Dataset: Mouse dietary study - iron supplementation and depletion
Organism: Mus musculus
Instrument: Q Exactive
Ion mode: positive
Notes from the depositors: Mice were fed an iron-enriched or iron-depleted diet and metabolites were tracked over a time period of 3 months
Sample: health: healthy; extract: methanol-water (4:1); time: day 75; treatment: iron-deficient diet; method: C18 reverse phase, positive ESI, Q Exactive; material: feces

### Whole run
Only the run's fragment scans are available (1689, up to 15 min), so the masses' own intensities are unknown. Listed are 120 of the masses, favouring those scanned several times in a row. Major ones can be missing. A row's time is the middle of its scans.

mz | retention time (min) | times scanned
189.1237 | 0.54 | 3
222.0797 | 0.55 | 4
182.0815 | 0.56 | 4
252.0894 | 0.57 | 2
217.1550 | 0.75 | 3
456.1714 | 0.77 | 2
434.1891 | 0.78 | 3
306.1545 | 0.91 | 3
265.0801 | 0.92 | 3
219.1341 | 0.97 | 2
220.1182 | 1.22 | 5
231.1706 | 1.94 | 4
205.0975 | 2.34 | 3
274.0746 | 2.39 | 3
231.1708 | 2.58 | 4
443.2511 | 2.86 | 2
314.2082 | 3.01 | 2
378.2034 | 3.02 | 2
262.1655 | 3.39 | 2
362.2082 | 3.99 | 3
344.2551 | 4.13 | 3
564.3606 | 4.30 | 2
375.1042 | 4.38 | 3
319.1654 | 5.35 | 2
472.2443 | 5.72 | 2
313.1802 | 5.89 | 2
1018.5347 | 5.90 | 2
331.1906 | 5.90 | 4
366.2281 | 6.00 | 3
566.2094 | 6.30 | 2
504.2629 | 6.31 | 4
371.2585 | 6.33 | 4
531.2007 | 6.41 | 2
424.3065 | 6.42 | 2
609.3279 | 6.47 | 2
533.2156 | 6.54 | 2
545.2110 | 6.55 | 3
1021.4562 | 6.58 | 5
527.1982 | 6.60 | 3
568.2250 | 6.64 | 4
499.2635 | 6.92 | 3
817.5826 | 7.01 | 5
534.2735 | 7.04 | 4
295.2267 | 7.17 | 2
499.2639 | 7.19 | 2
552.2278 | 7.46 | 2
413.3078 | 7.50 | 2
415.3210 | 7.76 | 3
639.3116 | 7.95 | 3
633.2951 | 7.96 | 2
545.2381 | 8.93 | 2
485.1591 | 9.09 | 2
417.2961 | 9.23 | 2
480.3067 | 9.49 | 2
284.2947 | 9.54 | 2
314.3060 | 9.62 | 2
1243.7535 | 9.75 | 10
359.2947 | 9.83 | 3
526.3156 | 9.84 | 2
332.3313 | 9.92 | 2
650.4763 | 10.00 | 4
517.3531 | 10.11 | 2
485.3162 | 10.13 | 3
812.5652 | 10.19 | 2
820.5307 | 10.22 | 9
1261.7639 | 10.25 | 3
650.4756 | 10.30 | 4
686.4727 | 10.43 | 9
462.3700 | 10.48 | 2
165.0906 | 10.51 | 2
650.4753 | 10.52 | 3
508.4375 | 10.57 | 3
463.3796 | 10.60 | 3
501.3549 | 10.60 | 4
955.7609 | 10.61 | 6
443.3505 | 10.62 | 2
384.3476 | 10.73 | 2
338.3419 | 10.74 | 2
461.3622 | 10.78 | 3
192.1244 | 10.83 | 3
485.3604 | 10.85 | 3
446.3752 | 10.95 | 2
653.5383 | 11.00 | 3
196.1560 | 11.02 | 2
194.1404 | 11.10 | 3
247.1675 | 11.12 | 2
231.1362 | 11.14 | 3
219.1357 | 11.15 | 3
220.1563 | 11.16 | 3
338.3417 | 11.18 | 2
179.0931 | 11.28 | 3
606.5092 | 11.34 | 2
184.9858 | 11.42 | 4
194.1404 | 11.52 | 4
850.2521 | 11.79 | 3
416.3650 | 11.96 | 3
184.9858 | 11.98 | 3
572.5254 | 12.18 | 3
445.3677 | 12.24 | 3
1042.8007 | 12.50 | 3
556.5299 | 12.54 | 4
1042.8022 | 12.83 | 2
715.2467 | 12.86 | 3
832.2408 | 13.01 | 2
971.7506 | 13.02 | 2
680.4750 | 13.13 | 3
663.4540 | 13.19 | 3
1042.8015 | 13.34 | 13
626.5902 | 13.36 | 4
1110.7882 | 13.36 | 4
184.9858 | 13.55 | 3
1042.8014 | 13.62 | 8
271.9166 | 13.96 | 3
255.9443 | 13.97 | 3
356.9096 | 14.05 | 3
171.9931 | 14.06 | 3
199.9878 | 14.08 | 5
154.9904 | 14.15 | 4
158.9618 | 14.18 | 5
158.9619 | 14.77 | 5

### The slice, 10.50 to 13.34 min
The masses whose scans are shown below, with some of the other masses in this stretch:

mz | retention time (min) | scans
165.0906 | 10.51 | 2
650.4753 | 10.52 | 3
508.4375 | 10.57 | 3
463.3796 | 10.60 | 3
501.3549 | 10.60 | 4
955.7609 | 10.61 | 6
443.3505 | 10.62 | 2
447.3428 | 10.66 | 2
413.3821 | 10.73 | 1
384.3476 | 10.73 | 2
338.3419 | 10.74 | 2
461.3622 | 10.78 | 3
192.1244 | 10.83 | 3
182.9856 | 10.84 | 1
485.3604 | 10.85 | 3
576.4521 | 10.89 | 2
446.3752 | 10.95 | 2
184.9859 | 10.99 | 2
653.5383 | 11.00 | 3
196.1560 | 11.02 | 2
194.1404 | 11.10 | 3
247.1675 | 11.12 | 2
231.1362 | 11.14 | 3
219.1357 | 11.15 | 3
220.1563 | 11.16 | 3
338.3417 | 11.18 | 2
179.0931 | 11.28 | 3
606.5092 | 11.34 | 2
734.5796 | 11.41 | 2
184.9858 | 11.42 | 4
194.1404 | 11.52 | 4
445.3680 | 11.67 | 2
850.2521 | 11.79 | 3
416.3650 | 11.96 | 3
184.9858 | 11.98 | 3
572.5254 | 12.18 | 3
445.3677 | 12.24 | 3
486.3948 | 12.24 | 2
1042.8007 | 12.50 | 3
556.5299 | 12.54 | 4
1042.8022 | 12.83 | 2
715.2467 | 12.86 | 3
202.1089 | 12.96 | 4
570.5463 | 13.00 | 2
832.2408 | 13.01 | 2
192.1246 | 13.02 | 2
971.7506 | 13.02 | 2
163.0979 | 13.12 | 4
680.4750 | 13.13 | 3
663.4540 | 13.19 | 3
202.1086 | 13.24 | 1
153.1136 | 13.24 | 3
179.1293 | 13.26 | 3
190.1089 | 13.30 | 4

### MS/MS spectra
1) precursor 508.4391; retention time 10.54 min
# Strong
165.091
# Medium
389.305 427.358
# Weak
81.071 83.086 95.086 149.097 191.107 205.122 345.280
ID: C31H58NO4+; most likely C31H54O4 as [M+NH4]+. No structure assigned.
Assigned peaks:
149.097 = C10H13O+
165.091 = C10H13O2+
205.122 = C13H17O2+
427.358 = C29H47O2+

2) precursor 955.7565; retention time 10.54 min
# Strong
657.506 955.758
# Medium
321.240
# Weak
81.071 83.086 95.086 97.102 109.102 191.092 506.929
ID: Ion formula probably C57H104NaO9+.
Assigned peaks:
81.071 = C6H9+
83.086 = C6H11+
95.086 = C7H11+
97.102 = C7H13+
109.102 = C8H13+
191.092 = C8H15O5+
321.240 = C18H34NaO3+
657.506 = C39H70NaO6+
955.758 = C57H104NaO9+ precursor

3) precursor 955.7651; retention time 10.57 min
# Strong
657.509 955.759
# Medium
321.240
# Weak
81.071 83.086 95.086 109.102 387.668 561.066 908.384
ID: Fragments with one fitting formula: 109.102 C8H13+, 95.086 C7H11+, 83.086 C6H11+. No formula scored well. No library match.

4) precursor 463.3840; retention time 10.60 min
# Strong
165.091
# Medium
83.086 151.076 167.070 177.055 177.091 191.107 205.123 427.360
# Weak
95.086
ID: Fragments with one fitting formula: 95.086 C7H11+, 83.086 C6H11+. No formula scored well. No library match.

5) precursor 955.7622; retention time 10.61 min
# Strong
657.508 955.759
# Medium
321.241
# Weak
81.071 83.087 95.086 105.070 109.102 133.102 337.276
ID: Ion formula probably C57H104NaO9+.
Assigned peaks:
81.071 = C6H9+
83.087 = C6H11+
95.086 = C7H11+
105.070 = C8H9+
109.102 = C8H13+
133.102 = C10H13+
321.241 = C18H34NaO3+
955.759 = C57H104NaO9+ precursor

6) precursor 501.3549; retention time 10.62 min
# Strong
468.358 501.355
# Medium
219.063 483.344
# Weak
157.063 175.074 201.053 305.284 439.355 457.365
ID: C29H50NaO5+; most likely C29H50O5 as [M+Na]+. No structure assigned.

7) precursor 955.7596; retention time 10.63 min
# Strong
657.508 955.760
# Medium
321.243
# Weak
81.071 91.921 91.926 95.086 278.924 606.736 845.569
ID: Ion formula probably C57H104NaO9+.
Assigned peaks:
81.071 = C6H9+
95.086 = C7H11+
321.243 = C20H33O3+
955.760 = C57H104NaO9+ precursor

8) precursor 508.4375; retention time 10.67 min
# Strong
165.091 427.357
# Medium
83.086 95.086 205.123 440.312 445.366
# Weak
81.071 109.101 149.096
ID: C31H58NO4+; most likely C31H54O4 as [M+NH4]+. No structure assigned.
Assigned peaks:
81.071 = C6H9+
83.086 = C6H11+
95.086 = C7H11+
109.101 = C8H13+
149.096 = C10H13O+
165.091 = C10H13O2+
205.123 = C13H17O2+
427.357 = C29H47O2+

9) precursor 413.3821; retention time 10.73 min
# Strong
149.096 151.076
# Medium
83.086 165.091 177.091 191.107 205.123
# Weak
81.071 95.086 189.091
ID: Fragments with one fitting formula: 149.096 C10H13O+, 95.086 C7H11+, 83.086 C6H11+, 81.071 C6H9+. No formula scored well. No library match.

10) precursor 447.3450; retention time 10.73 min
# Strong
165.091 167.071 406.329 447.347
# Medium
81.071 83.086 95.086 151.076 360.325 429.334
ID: Tentative formulas, best first: C23H47N2O6+, score 0.66. If right, neutral C23H46N2O6, [M+H]+. Assuming C23H47N2O6+: fragment formulas: 429.334 C23H45N2O5+, 167.071 C9H11O3+, 165.091 C10H13O2+, 151.076 C9H11O2+, 95.086 C7H11+, 83.086 C6H11+, 81.071 C6H9+. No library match.

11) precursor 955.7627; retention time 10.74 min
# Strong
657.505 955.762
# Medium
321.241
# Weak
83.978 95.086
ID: Ion formula probably C57H104NaO9+.

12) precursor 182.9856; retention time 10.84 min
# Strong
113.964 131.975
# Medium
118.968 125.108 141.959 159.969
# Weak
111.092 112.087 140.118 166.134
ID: No formula scored well. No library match.

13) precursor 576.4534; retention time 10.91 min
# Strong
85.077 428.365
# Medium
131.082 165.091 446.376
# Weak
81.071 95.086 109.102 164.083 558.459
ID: Fragments with one fitting formula: 131.082 C5H11N2O2+, 85.077 C4H9N2+. No formula scored well. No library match.

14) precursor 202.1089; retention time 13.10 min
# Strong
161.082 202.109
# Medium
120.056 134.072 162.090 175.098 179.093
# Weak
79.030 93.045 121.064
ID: Ion formula C10H12N5+; adduct and structure open.
Assigned peaks:
79.030 = C4H3N2+
93.045 = C5H5N2+
120.056 = C6H6N3+ (C4H6N2 lost)
134.072 = C7H8N3+ (C3H4N2 lost)
161.082 = C8H9N4+ (C2H3N lost)
162.090 = C8H10N4+•
175.098 = C9H11N4+ (HCN lost)
202.109 = C10H12N5+ precursor

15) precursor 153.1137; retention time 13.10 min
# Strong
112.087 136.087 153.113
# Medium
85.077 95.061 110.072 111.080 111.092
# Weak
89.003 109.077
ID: Ion formula C7H13N4+; adduct and structure open.
Assigned peaks:
85.077 = C4H9N2+ (C3H4N2 lost)
95.061 = C5H7N2+ (C2H6N2 lost)
109.077 = C6H9N2+ (CH4N2 lost)
110.072 = C5H8N3+ (C2H5N lost)
111.092 = C6H11N2+ (CH2N2 lost)
112.087 = C5H10N3+ (C2H3N lost)
136.087 = C7H10N3+ (NH3 lost)
153.113 = C7H13N4+ precursor

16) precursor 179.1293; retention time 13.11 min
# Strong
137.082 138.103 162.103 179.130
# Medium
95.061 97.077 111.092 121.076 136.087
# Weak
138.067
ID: Ion formula C9H15N4+; adduct and structure open.
Assigned peaks:
95.061 = C5H7N2+ (C4H8N2 lost)
97.077 = C5H9N2+ (C4H6N2 lost)
111.092 = C6H11N2+ (C3H4N2 lost)
121.076 = C7H9N2+ (C2H6N2 lost)
136.087 = C7H10N3+ (C2H5N lost)
137.082 = C6H9N4+ (C3H6 lost)
138.103 = C7H12N3+ (C2H3N lost)
162.103 = C9H12N3+ (NH3 lost)
179.130 = C9H15N4+ precursor

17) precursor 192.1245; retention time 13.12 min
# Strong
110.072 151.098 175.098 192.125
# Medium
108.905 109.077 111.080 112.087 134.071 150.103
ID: Ion formula C9H14N5+; adduct and structure open.
Assigned peaks:
109.077 = C6H9N2+ (C3H5N3 lost)
110.072 = C5H8N3+ (C4H6N2 lost)
112.087 = C5H10N3+ (C4H4N2 lost)
134.071 = C7H8N3+ (C2H6N2 lost)
150.103 = C8H12N3+ (CH2N2 lost)
151.098 = C7H11N4+ (C2H3N lost)
175.098 = C9H11N4+ (NH3 lost)
192.125 = C9H14N5+ precursor

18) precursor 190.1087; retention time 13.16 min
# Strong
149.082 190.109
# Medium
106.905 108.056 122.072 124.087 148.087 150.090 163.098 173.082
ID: Ion formula C9H12N5+; adduct and structure open.
Assigned peaks:
108.056 = C5H6N3+ (C4H6N2 lost)
122.072 = C6H8N3+ (C3H4N2 lost)
124.087 = C6H10N3+ (C3H2N2 lost)
148.087 = C8H10N3+ (CH2N2 lost)
149.082 = C7H9N4+ (C2H3N lost)
150.090 = C7H10N4+•
163.098 = C8H11N4+ (HCN lost)
173.082 = C9H9N4+ (NH3 lost)
190.109 = C9H12N5+ precursor

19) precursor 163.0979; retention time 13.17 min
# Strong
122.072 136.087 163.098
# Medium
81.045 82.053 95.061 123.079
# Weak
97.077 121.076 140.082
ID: Ion formula C8H11N4+; adduct and structure open.
Assigned peaks:
81.045 = C4H5N2+ (C4H6N2 lost)
95.061 = C5H7N2+ (C3H4N2 lost)
97.077 = C5H9N2+ (C3H2N2 lost)
121.076 = C7H9N2+ (CH2N2 lost)
122.072 = C6H8N3+ (C2H3N lost)
123.079 = C6H9N3+•
136.087 = C7H10N3+ (HCN lost)
163.098 = C8H11N4+ precursor

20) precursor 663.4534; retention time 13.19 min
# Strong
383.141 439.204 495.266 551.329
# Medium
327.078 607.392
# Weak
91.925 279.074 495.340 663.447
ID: C42H63O4P, seen as [M+H]+. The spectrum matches Tris(2,4-di-tert-butylphenyl)phosphate, CC(C)(C)c1ccc(OP(=O)(Oc2ccc(C(C)(C)C)cc2C(C)(C)C)Oc2ccc(C(C)(C)C)cc2C(C)(C)C)c(C(C)(C)C)c1 (MSI level 2). No standard was run, so an isomer is possible.
Assigned peaks:
383.141 = C22H24O4P+
439.204 = C26H32O4P+
495.266 = C30H40O4P+
551.329 = C34H48O4P+
607.392 = C38H56O4P+ (C4H8 lost)

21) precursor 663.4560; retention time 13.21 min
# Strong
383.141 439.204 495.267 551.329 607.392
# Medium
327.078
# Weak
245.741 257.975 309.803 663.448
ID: Putatively Tris(2,4-di-tert-butylphenyl)phosphate (C42H63O4P, [M+H]+): CC(C)(C)c1ccc(OP(=O)(Oc2ccc(C(C)(C)C)cc2C(C)(C)C)Oc2ccc(C(C)(C)C)cc2C(C)(C)C)c(C(C)(C)C)c1 Regioisomers cannot be ruled out by MS2.
Assigned peaks:
383.141 = C22H24O4P+
439.204 = C26H32O4P+
495.267 = C30H40O4P+
551.329 = C34H48O4P+
607.392 = C38H56O4P+ (C4H8 lost)
663.448 = C42H64O4P+ precursor

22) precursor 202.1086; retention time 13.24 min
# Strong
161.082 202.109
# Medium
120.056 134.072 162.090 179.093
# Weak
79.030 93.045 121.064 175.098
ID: Ion formula C10H12N5+; adduct and structure open.
Assigned peaks:
79.030 = C4H3N2+
93.045 = C5H5N2+
120.056 = C6H6N3+ (C4H6N2 lost)
134.072 = C7H8N3+ (C3H4N2 lost)
161.082 = C8H9N4+ (C2H3N lost)
162.090 = C8H10N4+•
175.098 = C9H11N4+ (HCN lost)
202.109 = C10H12N5+ precursor

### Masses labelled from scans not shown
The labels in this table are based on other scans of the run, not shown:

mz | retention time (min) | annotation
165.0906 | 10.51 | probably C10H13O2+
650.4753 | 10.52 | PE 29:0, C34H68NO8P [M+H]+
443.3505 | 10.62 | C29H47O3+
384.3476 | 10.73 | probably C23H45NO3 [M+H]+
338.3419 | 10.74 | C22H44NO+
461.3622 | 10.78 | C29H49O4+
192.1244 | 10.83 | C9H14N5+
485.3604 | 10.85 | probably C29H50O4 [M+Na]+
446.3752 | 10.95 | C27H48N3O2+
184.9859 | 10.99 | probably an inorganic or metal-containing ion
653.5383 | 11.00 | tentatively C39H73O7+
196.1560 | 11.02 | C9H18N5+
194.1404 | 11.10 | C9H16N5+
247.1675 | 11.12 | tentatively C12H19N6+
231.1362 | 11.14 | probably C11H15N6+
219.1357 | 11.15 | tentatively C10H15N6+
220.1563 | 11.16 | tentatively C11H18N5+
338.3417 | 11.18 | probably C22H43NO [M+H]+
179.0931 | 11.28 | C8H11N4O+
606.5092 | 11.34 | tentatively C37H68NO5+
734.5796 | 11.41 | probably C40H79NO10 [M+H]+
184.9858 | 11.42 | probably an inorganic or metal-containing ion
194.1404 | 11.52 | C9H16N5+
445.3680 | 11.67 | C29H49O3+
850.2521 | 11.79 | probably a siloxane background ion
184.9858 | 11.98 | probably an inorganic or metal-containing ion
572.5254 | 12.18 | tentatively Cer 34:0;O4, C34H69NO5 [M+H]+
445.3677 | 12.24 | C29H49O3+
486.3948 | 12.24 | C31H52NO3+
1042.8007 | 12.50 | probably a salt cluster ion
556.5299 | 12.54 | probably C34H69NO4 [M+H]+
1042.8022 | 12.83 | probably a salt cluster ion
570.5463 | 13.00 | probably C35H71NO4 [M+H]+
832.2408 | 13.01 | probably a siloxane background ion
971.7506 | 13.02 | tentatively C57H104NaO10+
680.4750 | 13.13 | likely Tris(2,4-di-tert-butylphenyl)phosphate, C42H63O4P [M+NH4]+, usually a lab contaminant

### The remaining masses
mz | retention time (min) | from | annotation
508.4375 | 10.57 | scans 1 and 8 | probably C31H54O4 [M+NH4]+
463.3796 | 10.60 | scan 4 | unknown
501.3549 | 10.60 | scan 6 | probably C29H50O5 [M+Na]+
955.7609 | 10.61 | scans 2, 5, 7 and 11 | tentatively C57H104NaO9+
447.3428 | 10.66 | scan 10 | unknown
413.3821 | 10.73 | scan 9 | unknown
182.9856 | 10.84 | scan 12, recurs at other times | unknown (perhaps background, or a peak's tail)
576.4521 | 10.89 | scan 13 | unknown
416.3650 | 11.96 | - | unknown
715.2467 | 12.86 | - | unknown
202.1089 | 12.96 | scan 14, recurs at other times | C10H12N5+ (perhaps background, or a peak's tail)
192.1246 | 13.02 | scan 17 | C9H14N5+
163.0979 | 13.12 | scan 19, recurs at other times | C8H11N4+ (perhaps background, or a peak's tail)
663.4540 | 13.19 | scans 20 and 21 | putatively Tris(2,4-di-tert-butylphenyl)phosphate, C42H63O4P [M+H]+, usually a lab contaminant
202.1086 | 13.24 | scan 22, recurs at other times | C10H12N5+ (perhaps background, or a peak's tail)
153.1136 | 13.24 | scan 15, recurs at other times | C7H13N4+ (perhaps background, or a peak's tail)
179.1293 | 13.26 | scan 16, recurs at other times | C9H15N4+ (perhaps background, or a peak's tail)
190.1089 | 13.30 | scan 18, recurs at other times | C9H12N5+ (perhaps background, or a peak's tail)